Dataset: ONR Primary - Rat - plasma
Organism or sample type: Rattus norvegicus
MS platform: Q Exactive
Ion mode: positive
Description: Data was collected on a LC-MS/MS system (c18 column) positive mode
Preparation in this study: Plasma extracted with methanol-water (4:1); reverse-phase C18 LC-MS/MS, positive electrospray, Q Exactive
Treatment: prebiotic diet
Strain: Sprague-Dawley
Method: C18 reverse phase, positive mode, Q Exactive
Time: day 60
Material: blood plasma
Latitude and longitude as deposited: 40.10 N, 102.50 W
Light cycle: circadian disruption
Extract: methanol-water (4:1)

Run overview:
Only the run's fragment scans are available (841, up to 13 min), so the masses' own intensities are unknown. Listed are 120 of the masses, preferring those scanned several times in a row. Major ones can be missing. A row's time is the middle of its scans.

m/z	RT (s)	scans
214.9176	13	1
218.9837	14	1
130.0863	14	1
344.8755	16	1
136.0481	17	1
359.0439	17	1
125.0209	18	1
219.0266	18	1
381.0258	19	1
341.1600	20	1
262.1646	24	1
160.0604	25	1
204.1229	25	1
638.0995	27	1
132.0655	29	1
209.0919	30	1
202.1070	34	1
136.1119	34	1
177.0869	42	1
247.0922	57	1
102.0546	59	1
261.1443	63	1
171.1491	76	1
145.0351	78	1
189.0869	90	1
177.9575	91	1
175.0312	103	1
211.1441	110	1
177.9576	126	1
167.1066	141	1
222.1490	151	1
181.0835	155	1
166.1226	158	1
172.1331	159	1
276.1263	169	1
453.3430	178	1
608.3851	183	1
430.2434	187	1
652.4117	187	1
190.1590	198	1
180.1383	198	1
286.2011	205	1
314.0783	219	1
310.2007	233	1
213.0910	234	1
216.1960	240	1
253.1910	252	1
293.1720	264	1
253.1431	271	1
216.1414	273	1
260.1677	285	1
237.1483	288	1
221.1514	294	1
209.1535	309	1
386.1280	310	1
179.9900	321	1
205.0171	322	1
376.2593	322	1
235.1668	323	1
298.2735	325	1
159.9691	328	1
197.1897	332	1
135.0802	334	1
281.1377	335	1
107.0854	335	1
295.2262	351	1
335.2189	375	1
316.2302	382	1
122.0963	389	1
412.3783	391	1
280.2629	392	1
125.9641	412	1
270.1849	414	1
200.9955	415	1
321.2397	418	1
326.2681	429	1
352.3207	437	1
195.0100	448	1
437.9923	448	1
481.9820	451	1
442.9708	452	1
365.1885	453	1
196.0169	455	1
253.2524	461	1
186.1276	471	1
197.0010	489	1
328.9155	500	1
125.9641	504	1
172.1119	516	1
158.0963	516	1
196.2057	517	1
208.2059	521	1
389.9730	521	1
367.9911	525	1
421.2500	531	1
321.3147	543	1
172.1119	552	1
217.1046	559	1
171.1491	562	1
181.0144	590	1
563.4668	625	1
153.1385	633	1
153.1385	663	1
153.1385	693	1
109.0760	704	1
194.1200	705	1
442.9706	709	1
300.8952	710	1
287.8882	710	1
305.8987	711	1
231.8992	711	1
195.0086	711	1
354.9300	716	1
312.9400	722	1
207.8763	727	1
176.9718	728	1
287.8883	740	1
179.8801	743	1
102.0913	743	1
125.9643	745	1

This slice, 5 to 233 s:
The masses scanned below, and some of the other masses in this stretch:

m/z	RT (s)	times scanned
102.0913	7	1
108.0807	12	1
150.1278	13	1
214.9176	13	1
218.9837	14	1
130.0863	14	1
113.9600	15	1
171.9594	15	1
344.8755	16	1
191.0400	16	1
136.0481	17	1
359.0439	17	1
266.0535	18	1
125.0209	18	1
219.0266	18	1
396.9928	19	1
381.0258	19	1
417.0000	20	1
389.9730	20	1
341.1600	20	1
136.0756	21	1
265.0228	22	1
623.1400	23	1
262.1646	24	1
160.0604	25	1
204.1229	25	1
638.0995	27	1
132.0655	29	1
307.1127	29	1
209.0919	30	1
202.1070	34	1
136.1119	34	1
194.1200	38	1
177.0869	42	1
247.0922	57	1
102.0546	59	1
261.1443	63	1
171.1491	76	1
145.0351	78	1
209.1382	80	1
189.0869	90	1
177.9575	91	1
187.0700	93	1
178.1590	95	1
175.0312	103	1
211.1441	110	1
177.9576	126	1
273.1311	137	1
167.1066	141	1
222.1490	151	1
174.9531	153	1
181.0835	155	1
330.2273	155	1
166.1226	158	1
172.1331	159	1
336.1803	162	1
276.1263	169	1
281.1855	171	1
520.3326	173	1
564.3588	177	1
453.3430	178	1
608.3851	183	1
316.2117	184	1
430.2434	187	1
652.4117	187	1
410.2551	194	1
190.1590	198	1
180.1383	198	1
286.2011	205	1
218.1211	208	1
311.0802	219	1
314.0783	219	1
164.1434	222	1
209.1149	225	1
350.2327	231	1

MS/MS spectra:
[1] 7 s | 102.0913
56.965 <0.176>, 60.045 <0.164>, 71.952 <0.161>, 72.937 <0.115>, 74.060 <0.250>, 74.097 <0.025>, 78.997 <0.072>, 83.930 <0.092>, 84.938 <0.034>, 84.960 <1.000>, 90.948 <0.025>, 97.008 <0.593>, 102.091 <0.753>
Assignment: Ion formula C5H12NO+; adduct and structure open. Much of the strong signal is not assigned to this ion.

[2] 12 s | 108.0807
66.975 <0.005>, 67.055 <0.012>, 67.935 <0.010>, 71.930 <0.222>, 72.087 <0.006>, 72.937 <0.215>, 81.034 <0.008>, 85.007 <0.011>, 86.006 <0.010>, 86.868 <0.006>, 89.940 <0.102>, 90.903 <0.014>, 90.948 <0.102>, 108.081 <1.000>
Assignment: Best ion formula, uncertain: C7H10N+.

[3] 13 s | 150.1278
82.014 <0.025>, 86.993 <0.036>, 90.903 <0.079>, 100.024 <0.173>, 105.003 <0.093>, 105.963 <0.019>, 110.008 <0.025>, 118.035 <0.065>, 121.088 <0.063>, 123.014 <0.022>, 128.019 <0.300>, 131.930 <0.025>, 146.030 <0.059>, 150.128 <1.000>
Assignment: Best ion formula, uncertain: C10H16N+. A better scan would help confirm this.

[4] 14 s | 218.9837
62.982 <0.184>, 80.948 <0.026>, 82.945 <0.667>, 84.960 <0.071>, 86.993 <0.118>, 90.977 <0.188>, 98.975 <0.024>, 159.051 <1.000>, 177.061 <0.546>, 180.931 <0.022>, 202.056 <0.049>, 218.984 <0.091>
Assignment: Likely inorganic or metal-containing ion. A better scan would help confirm this.

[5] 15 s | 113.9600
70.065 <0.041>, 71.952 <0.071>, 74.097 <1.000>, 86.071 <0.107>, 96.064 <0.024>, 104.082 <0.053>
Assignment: Likely inorganic or metal-containing ion. A better scan would help confirm this.

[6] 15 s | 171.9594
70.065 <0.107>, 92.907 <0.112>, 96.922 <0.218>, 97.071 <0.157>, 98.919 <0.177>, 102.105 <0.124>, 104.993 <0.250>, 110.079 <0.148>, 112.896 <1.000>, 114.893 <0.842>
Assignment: Likely inorganic or metal-containing ion.

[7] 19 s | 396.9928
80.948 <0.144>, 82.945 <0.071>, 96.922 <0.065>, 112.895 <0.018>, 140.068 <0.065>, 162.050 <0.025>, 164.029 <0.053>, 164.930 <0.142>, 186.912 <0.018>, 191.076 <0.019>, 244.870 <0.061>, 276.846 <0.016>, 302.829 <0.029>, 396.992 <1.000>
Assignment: Likely inorganic or metal-containing ion.

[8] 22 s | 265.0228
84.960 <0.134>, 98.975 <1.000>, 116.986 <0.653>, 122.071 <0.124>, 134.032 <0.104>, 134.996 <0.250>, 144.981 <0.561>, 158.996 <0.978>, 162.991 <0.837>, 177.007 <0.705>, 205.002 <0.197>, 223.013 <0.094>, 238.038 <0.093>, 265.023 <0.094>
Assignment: Reads as calcium adduct ion (CaC7H13O8+).

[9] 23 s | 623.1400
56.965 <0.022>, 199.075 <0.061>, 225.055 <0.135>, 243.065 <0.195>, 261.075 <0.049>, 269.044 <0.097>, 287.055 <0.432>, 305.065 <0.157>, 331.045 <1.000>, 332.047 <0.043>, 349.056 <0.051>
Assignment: Formula candidates: C31H27O14+, score 0.57. Top candidate: [M+H]+ of C31H26O14. Assuming C31H27O14+: assigned ions: 349.056 C16H13O9+, 331.045 C16H11O8+, 305.065 C15H13O7+, 287.055 C15H11O6+, 269.044 C15H9O5+, 261.075 C14H13O5+, 243.065 C14H11O4+, 225.055 C14H9O3+, 199.075 C13H11O2+.

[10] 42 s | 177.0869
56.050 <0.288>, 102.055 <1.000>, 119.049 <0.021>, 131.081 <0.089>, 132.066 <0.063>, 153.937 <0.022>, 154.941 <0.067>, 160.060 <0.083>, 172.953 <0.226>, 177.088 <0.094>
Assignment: [M+H]+ of C6H12N2O4, probably Ethylenediaminediacetic acid, O=C(O)CNCCNCC(=O)O. Likely class: Carboxylic acids and derivatives.
Assigned peaks:
  56.050 = C3H6N+
  102.055 = C4H8NO2+ from *CCNCC(=O)O
  131.081 = C5H11N2O2+ loss of CH2O2
  132.066 = C5H10NO3+ loss of CH3NO
  160.060 = C6H10NO4+ loss of NH3
  177.088 = C6H13N2O4+ (precursor)
Structure candidates for C6H12N2O4 [M+H]+, most likely first:
  0.81 Ethylenediaminediacetic acid, O=C(O)CNCCNCC(=O)O
  0.19 not listed

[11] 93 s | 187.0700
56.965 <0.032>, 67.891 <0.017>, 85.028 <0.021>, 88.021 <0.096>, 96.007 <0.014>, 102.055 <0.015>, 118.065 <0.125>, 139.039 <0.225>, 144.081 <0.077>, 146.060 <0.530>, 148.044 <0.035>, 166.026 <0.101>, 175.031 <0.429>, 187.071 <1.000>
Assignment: Unassigned.

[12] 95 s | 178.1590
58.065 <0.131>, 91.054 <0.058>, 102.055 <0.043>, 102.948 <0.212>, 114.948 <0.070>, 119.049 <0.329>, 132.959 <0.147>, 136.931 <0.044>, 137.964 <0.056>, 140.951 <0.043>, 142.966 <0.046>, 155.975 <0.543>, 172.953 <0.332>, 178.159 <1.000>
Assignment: Best ion formula, uncertain: C12H20N+. This spectrum alone may not be enough to confirm it.

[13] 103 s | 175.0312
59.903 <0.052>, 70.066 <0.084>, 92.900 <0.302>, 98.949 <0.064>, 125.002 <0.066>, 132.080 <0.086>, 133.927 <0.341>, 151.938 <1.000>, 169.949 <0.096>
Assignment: Likely inorganic or metal-containing ion.

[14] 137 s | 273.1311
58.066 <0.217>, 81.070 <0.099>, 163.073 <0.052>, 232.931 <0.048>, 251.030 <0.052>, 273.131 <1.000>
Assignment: Unassigned.

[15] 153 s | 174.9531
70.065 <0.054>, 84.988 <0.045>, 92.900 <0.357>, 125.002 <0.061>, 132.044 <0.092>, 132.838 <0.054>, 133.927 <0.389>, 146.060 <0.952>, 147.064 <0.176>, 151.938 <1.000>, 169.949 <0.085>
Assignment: Likely inorganic or metal-containing ion.

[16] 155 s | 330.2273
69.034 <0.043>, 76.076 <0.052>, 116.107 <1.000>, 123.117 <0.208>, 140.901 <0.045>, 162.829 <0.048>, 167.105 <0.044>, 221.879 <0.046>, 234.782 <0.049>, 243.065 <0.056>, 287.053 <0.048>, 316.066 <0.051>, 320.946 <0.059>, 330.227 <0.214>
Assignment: Likely formula C17H31NO5 ([M+H]+, ion C17H32NO5+). Likely class: Fatty Acyls. A better scan would help confirm this.
Assigned peaks:
  69.034 = C4H5O+
  76.076 = C3H10NO+
  116.107 = C6H14NO+
  123.117 = C9H15+
  330.227 = C17H32NO5+ (precursor)
Structure candidates for C17H31NO5 [M+H]+, most likely first:
  0.08 COCCN1C(C)(C)CC(OC(=O)CCCC(=O)O)CC1(C)C (in silico)
  0.06 COCCN1C(C)(C)CC(OC(=O)CCC(=O)OC)CC1(C)C (in silico)
  0.86 not listed

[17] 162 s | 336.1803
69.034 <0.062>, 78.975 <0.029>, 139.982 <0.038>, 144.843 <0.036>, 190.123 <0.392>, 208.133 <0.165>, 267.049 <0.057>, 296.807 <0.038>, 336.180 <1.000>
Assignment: Ion formula C18H26NO5+; adduct and structure open.
Assigned peaks:
  69.034 = C4H5O+
  190.123 = C12H16NO+
  208.133 = C12H18NO2+
  336.180 = C18H26NO5+ (precursor)

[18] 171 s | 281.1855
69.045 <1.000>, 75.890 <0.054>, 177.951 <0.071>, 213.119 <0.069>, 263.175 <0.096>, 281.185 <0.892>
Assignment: Likely formula C15H24N2O3 ([M+H]+, ion C15H25N2O3+).
Assigned peaks:
  69.045 = C3H5N2+
  263.175 = C15H23N2O2+ loss of H2O
  281.185 = C15H25N2O3+ (precursor)

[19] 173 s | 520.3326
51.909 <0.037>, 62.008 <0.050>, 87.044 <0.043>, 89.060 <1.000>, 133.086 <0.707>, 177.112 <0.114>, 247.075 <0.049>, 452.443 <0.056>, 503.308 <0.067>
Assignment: [M+NH4]+, C22H46O12, OCCOCCOCCOCCOCCOCCOCCOCCOCCOCCOCCO, undecaethylene glycol [level 2]. Class: Organic oxygen compounds / Organooxygen compounds.
Assigned peaks:
  87.044 = C4H7O2+
  89.060 = C4H9O2+ from *CCOCCO
  133.086 = C6H13O3+ from *CCOCCOCCO
  177.112 = C8H17O4+ from *CCOCCOCCOCCO

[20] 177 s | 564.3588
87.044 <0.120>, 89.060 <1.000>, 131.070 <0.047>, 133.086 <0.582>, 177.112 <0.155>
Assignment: Formula C24H50O13, ion [M+NH4]+. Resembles dodecaethylene glycol (OCCOCCOCCOCCOCCOCCOCCOCCOCCOCCOCCOCCO) but not peak for peak; possibly an isomer. (Organooxygen compounds).
Assigned peaks:
  87.044 = C4H7O2+
  89.060 = C4H9O2+
  131.070 = C6H11O3+
  133.086 = C6H13O3+
  177.112 = C8H17O4+

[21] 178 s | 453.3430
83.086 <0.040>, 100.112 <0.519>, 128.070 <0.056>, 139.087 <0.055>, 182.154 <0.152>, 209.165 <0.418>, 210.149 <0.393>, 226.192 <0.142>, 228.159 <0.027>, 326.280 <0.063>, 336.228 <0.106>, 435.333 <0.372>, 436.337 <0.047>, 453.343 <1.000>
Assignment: Ion formula C24H45N4O4+; adduct and structure open. Likely class: Lactams.
Assigned peaks:
  83.086 = C6H11+
  100.112 = C6H14N+
  128.070 = C6H10NO2+
  139.087 = C7H11N2O+
  182.154 = C11H20NO+
  209.165 = C12H21N2O+
  210.149 = C12H20NO2+
  226.192 = C12H24N3O+
  228.159 = C12H22NO3+
  326.280 = C18H36N3O2+
  336.228 = C18H30N3O3+
  435.333 = C24H43N4O3+ loss of H2O
  453.343 = C24H45N4O4+ (precursor)

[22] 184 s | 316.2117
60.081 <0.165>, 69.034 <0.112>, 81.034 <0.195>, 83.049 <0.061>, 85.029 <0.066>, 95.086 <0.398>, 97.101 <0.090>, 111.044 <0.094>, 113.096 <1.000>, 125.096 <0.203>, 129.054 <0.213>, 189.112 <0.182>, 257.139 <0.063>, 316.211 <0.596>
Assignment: Best ion formula, uncertain: C16H30NO5+.
Assigned peaks:
  60.081 = C3H10N+
  69.034 = C4H5O+
  81.034 = C5H5O+
  83.049 = C5H7O+
  85.029 = C4H5O2+
  95.086 = C7H11+
  97.101 = C7H13+
  111.044 = C6H7O2+
  113.096 = C7H13O+
  125.096 = C8H13O+
  129.054 = C6H9O3+
  189.112 = C9H17O4+
  257.139 = C13H21O5+ loss of C3H9N
  316.211 = C16H30NO5+ (precursor)

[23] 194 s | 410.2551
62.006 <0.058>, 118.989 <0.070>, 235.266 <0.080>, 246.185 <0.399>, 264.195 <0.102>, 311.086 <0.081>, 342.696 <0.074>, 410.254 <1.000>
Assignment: No annotation.

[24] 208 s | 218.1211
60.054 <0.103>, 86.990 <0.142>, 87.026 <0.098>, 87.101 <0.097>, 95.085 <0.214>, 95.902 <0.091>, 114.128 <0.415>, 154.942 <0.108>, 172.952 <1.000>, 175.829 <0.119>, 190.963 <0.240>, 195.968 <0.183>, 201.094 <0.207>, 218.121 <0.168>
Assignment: Best ion formula, uncertain: C10H20NO2S+. This spectrum alone may not be enough to confirm it.

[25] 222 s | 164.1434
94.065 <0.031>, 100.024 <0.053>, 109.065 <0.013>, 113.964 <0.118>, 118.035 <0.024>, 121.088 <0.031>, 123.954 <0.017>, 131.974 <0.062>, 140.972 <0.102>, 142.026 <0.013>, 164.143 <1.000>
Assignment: Ion formula C11H18N+; adduct and structure open. A better scan would help confirm this.

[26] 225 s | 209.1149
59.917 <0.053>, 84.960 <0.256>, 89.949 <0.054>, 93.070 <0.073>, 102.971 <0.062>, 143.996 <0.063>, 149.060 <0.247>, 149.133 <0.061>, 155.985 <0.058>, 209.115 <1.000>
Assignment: Unassigned.

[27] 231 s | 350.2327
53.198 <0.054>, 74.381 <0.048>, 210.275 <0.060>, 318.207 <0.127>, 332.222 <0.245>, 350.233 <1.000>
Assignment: Ion formula C20H32NO4+; adduct and structure open.
Assigned peaks:
  318.207 = C19H28NO3+ loss of CH4O
  332.222 = C20H30NO3+ loss of H2O
  350.233 = C20H32NO4+ (precursor)

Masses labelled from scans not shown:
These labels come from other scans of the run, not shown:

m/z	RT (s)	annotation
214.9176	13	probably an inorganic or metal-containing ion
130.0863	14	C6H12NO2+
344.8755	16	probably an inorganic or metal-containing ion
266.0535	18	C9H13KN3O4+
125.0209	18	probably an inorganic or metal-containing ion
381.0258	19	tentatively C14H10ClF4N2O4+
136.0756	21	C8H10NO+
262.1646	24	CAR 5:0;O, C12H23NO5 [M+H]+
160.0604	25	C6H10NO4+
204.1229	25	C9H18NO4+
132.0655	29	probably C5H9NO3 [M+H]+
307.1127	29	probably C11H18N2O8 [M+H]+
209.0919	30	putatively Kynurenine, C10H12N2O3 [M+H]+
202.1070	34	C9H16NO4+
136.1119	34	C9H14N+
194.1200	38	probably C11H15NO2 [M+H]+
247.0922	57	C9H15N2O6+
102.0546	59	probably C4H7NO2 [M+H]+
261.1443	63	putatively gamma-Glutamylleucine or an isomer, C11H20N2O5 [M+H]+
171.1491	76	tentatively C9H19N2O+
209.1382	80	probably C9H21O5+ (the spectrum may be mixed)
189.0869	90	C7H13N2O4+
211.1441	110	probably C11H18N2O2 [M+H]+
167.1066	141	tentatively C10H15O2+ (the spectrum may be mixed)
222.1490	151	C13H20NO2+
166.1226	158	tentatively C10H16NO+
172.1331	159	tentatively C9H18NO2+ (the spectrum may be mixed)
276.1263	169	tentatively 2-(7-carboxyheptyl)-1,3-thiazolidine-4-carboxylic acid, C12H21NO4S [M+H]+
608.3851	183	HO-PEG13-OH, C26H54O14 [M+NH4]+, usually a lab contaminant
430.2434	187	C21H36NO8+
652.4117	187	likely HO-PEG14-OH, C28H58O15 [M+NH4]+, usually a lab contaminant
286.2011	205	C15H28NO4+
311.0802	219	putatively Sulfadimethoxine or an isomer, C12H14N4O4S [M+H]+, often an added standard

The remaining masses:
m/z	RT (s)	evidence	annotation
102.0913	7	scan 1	probably C5H12NO+ (the spectrum may be mixed)
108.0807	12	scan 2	tentatively C7H10N+
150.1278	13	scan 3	tentatively C10H16N+
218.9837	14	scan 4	probably an inorganic or metal-containing ion
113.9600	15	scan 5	probably an inorganic or metal-containing ion
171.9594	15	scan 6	probably an inorganic or metal-containing ion
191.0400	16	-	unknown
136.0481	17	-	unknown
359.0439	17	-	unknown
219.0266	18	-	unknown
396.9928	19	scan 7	probably an inorganic or metal-containing ion
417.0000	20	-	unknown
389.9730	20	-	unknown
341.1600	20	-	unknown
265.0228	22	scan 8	probably a calcium adduct ion
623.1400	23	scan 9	unknown
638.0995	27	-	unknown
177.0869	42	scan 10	likely Ethylenediaminediacetic acid, C6H12N2O4 [M+H]+
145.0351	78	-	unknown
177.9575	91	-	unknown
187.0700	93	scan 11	unknown
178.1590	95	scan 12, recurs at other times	tentatively C12H20N+ (perhaps background, or a peak's tail)
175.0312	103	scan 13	probably an inorganic or metal-containing ion
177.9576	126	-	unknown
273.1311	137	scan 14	unknown
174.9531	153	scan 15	probably an inorganic or metal-containing ion
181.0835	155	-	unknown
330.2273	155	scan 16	probably C17H31NO5 [M+H]+
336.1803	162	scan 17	C18H26NO5+
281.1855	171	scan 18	probably C15H24N2O3 [M+H]+
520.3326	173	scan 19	putatively undecaethylene glycol, C22H46O12 [M+NH4]+, usually a lab contaminant
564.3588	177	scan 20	tentatively dodecaethylene glycol or an isomer, C24H50O13 [M+NH4]+, usually a lab contaminant
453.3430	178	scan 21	C24H45N4O4+
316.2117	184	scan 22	tentatively C16H30NO5+
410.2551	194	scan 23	unknown
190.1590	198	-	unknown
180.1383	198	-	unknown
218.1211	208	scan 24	tentatively C10H20NO2S+
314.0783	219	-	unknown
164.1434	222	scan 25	probably C11H18N+
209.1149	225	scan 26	unknown
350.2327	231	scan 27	C20H32NO4+